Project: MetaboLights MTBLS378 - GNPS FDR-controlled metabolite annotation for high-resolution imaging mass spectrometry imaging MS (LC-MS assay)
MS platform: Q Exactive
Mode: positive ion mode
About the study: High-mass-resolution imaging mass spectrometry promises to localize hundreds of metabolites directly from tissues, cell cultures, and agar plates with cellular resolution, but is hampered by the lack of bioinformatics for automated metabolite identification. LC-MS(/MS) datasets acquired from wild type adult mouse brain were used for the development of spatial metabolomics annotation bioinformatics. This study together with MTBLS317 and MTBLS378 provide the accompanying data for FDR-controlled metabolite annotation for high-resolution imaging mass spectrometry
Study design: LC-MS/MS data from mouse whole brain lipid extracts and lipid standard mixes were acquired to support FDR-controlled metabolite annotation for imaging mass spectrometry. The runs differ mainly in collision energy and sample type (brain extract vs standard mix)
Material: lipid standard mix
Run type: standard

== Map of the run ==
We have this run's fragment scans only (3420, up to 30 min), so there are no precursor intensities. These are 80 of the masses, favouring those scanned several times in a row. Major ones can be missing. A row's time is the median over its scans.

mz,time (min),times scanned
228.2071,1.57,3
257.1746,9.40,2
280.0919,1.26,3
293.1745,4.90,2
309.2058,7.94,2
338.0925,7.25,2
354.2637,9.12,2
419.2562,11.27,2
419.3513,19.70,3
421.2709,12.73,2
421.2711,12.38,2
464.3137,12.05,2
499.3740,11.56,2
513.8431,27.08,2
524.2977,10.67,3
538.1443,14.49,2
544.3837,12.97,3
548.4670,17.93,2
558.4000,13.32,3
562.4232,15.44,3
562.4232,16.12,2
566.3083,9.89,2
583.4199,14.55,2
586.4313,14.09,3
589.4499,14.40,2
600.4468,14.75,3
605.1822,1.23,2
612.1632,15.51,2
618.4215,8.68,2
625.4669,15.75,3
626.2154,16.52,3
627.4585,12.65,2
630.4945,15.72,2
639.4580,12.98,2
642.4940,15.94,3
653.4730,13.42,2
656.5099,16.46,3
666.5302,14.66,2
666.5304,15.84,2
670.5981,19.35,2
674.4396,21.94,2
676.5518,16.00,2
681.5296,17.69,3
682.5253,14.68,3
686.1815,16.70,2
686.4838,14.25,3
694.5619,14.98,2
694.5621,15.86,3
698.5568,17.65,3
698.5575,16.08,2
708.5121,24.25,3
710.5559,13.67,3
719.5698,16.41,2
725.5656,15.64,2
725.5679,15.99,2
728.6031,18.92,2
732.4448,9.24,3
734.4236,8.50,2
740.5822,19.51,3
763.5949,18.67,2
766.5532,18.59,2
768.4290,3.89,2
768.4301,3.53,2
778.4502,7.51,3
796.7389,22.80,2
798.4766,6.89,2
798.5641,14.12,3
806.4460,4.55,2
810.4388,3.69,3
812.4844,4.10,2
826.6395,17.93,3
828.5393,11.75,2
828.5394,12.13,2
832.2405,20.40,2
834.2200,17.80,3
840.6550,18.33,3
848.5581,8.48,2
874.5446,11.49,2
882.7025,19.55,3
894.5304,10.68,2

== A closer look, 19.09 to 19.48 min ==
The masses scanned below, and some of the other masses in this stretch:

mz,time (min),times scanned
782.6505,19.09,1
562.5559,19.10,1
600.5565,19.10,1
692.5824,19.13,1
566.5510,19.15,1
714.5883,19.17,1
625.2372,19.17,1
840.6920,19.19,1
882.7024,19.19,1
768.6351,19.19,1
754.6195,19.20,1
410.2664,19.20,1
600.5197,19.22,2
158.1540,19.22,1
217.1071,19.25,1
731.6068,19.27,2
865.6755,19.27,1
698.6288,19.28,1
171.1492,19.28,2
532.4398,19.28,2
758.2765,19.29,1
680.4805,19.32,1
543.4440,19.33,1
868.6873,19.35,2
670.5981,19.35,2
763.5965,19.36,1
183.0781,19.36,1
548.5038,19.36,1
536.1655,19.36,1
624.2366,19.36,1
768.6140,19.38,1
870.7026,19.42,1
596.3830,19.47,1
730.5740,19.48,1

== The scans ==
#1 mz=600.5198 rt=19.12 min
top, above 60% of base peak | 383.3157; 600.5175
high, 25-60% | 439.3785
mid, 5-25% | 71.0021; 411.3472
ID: triacylglycerol; TG 32:0; C35H66O6; [M+NH4]+. Sum composition; the individual chains are not resolved.
Peak formulas, by exact mass:
  600.5175 C35H70NO6+ (precursor)
  439.3785 C27H51O4+
  411.3472 C25H47O4+
  383.3157 C23H43O4+

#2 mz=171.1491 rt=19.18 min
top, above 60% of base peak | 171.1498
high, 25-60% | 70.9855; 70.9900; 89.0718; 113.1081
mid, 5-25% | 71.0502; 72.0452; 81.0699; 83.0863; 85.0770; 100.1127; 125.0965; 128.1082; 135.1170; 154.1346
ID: C9H19N2O+; most likely C9H18N2O as [M+H]+. No structure assigned. This scan alone may not settle the call. (p = 0.78).
Peak formulas, by exact mass:
  171.1498 C9H19N2O+ (precursor)
  128.1082 C7H14NO+ (C2H5N lost)
  125.0965 C8H13O+ (CH6N2 lost)
  113.1081 C6H13N2+ (C3H6O lost)
  100.1127 C6H14N+ (C3H5NO lost)
  89.0718 C3H9N2O+ (C6H10 lost)
  85.0770 C4H9N2+ (C5H10O lost)
  83.0863 C6H11+ (C3H8N2O lost)
  81.0699 C6H9+ (C3H10N2O lost)
  72.0452 C3H6NO+ (C6H13N lost)
  71.0502 C4H7O+

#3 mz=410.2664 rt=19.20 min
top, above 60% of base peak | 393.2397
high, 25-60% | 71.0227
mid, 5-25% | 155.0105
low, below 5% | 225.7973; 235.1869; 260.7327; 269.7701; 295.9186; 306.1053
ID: Tentative composition C21H36N3O5+. (p = 0.61).
Peak formulas, by exact mass:
  393.2397 C21H33N2O5+ (NH3 lost)

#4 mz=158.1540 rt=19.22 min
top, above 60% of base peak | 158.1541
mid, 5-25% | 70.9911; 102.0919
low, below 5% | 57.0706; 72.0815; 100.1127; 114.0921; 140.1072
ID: Tentative composition C9H20NO+. (p = 0.68).
Peak formulas, by exact mass:
  158.1541 C9H20NO+ (precursor)
  102.0919 C5H12NO+ (C4H8 lost)
  72.0815 C4H10N+ (C5H10O lost)
  57.0706 C4H9+

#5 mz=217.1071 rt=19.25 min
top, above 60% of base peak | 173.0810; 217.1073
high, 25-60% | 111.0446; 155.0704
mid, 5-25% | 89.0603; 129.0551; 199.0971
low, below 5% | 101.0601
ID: Tentative composition C10H17O5+. This scan alone may not settle the call. (p = 0.52).
Ranked candidates for C10H16O5 [M+H]+:
  Lactone G (AA-DEG), O=C1CCCCC(=O)OCCOCCO1 (0.28)
  something else (0.72)
Peak formulas, by exact mass:
  217.1073 C10H17O5+ (precursor)
  199.0971 C10H15O4+ (H2O lost)
  173.0810 C8H13O4+ (C2H4O lost)
  155.0704 C8H11O3+ (C2H6O2 lost)
  129.0551 C6H9O3+ (C4H8O2 lost)
  111.0446 C6H7O2+
  89.0603 C4H9O2+

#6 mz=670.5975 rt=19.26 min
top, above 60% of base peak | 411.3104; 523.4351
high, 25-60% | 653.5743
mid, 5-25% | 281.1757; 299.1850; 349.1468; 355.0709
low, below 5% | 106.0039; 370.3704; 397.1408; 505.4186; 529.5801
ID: Tentative composition C40H80NO6+. This scan alone may not settle the call. Much of the strong signal is not assigned to this ion.

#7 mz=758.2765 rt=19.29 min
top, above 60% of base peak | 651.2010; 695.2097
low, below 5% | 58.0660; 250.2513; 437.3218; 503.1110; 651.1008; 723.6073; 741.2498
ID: Ranked ion formulas (unconfirmed): C34H45N3NaO15+ 0.08. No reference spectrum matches.

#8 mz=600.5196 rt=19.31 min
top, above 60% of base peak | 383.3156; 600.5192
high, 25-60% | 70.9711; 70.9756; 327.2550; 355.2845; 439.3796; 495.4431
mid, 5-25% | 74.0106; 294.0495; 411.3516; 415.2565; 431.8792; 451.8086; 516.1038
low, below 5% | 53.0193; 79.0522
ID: Tentative composition C35H70NO6+. (p = 0.86). Class: Glycerolipids. This scan alone may not settle the call.
Peak formulas, by exact mass:
  600.5192 C35H70NO6+ (precursor)
  495.4431 C31H59O4+
  439.3796 C27H51O4+
  383.3156 C23H43O4+
  355.2845 C21H39O4+
  327.2550 C22H33NO+•

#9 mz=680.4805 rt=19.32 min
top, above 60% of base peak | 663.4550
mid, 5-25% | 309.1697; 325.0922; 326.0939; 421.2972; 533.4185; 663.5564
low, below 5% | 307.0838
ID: [M+NH4]+ of C42H63O4P; best candidate, uncertain: Tris(2,4-di-tert-butylphenyl)phosphate, CC(C)(C)c1ccc(OP(=O)(Oc2ccc(C(C)(C)C)cc2C(C)(C)C)Oc2ccc(C(C)(C)C)cc2C(C)(C)C)c(C(C)(C)C)c1. This scan alone may not settle the call. (p = 0.62).
Ranked candidates for C42H63O4P [M+NH4]+:
  Tris(2,4-di-tert-butylphenyl)phosphate, CC(C)(C)c1ccc(OP(=O)(Oc2ccc(C(C)(C)C)cc2C(C)(C)C)Oc2ccc(C(C)(C)C)cc2C(C)(C)C)c(C(C)(C)C)c1 (0.62)
  something else (0.38)
Peak formulas, by exact mass:
  663.4550 C42H64O4P+ (NH3 lost)
  326.0939 C18H17NO3P+

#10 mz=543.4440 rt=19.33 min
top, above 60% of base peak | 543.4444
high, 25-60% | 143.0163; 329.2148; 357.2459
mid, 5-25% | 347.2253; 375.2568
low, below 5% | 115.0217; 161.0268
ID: [M+H]+ of C32H62O4S; a weak lead is dodecyl 3-(3-oxo-3-tetradecoxypropyl)sulfanylpropanoate, CCCCCCCCCCCCCCOC(=O)CCSCCC(=O)OCCCCCCCCCCCC or something close to it. (p = 0.67). Class: Carboxylic acids and derivatives.
Peak formulas, by exact mass:
  543.4444 C32H63O4S+ (precursor)
  375.2568 C20H39O4S+
  357.2459 C20H37O3S+
  347.2253 C18H35O4S+
  329.2148 C18H33O3S+
  161.0268 C6H9O3S+
  143.0163 C6H7O2S+
  115.0217 C5H7OS+

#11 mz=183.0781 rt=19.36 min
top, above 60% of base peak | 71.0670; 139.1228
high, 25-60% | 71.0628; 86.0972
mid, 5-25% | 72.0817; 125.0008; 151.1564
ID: Formula: undetermined. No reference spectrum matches.

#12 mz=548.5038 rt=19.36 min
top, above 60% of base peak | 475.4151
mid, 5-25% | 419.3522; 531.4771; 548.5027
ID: Likely Irganox 1076, CCCCCCCCCCCCCCCCCCOC(=O)CCc1cc(C(C)(C)C)c(O)c(C(C)(C)C)c1 or a close isomer (C35H62O3, [M+NH4]+). (p = 0.75). Class: Fatty Acyls.
Peak formulas, by exact mass:
  548.5027 C35H66NO3+ (precursor)
  531.4771 C35H63O3+ (NH3 lost)
  475.4151 C31H55O3+ (C4H11N lost)
  419.3522 C27H47O3+

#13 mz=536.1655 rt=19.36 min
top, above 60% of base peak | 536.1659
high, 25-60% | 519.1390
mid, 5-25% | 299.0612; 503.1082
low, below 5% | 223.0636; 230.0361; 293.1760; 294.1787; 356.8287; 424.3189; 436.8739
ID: Reads as siloxane background ion. This scan alone may not settle the call. (p = 0.86)

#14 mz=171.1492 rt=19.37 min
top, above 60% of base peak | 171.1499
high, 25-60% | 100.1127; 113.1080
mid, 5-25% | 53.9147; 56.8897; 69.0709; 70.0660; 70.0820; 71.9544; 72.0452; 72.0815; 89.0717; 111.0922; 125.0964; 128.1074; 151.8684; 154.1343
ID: C9H19N2O+; most likely C9H18N2O as [M+H]+. No structure assigned. (p = 0.83).
Peak formulas, by exact mass:
  171.1499 C9H19N2O+ (precursor)
  128.1074 C7H14NO+ (C2H5N lost)
  125.0964 C8H13O+ (CH6N2 lost)
  113.1080 C6H13N2+ (C3H6O lost)
  111.0922 C6H11N2+ (C3H8O lost)
  100.1127 C6H14N+ (C3H5NO lost)
  89.0717 C3H9N2O+ (C6H10 lost)
  72.0815 C4H10N+ (C5H9NO lost)
  72.0452 C3H6NO+ (C6H13N lost)
  70.0660 C4H8N+
  69.0709 C5H9+

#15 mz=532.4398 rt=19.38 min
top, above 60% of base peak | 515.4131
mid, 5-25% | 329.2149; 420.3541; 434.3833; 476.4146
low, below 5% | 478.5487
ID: Precursor loses NH3 to 515.4131. Ranked ion formulas (unconfirmed): C30H62NO4S+ 0.13. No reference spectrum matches.

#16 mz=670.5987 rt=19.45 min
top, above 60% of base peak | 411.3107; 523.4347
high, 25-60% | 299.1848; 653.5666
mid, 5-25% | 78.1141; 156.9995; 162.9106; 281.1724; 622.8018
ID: Tentative composition C40H80NO6+. This scan alone may not settle the call.

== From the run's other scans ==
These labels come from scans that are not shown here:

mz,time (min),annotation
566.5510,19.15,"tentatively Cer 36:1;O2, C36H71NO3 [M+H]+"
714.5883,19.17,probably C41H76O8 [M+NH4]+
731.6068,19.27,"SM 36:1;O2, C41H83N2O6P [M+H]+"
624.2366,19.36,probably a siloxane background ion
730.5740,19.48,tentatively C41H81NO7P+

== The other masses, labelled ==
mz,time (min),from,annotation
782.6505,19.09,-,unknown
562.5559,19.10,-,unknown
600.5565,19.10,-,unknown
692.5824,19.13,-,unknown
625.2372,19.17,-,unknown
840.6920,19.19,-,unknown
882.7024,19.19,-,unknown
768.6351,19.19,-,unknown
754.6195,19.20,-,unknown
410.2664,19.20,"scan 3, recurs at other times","tentatively C21H36N3O5+ (perhaps background, or a peak's tail)"
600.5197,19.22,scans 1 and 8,"TG 32:0, C35H66O6 [M+NH4]+"
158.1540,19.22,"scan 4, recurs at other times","tentatively C9H20NO+ (perhaps background, or a peak's tail)"
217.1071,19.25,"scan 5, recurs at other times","tentatively C10H17O5+ (perhaps background, or a peak's tail)"
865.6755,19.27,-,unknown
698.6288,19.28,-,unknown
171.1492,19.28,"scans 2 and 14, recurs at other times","probably C9H18N2O [M+H]+ (perhaps background, or a peak's tail)"
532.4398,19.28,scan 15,unknown
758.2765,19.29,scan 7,unknown
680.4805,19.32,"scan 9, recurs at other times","tentatively Tris(2,4-di-tert-butylphenyl)phosphate, C42H63O4P [M+NH4]+, usually a lab contaminant (perhaps background, or a peak's tail)"
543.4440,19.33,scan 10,"tentatively dodecyl 3-(3-oxo-3-tetradecoxypropyl)sulfanylpropanoate or an isomer, C32H62O4S [M+H]+, usually a lab contaminant"
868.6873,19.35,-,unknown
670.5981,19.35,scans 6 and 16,tentatively C40H80NO6+ (the spectrum may be mixed)
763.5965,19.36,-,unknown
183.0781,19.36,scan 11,unknown
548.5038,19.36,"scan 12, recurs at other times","likely Irganox 1076 or an isomer, C35H62O3 [M+NH4]+, usually a lab contaminant (perhaps background, or a peak's tail)"
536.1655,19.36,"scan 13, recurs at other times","probably a siloxane background ion (perhaps background, or a peak's tail)"
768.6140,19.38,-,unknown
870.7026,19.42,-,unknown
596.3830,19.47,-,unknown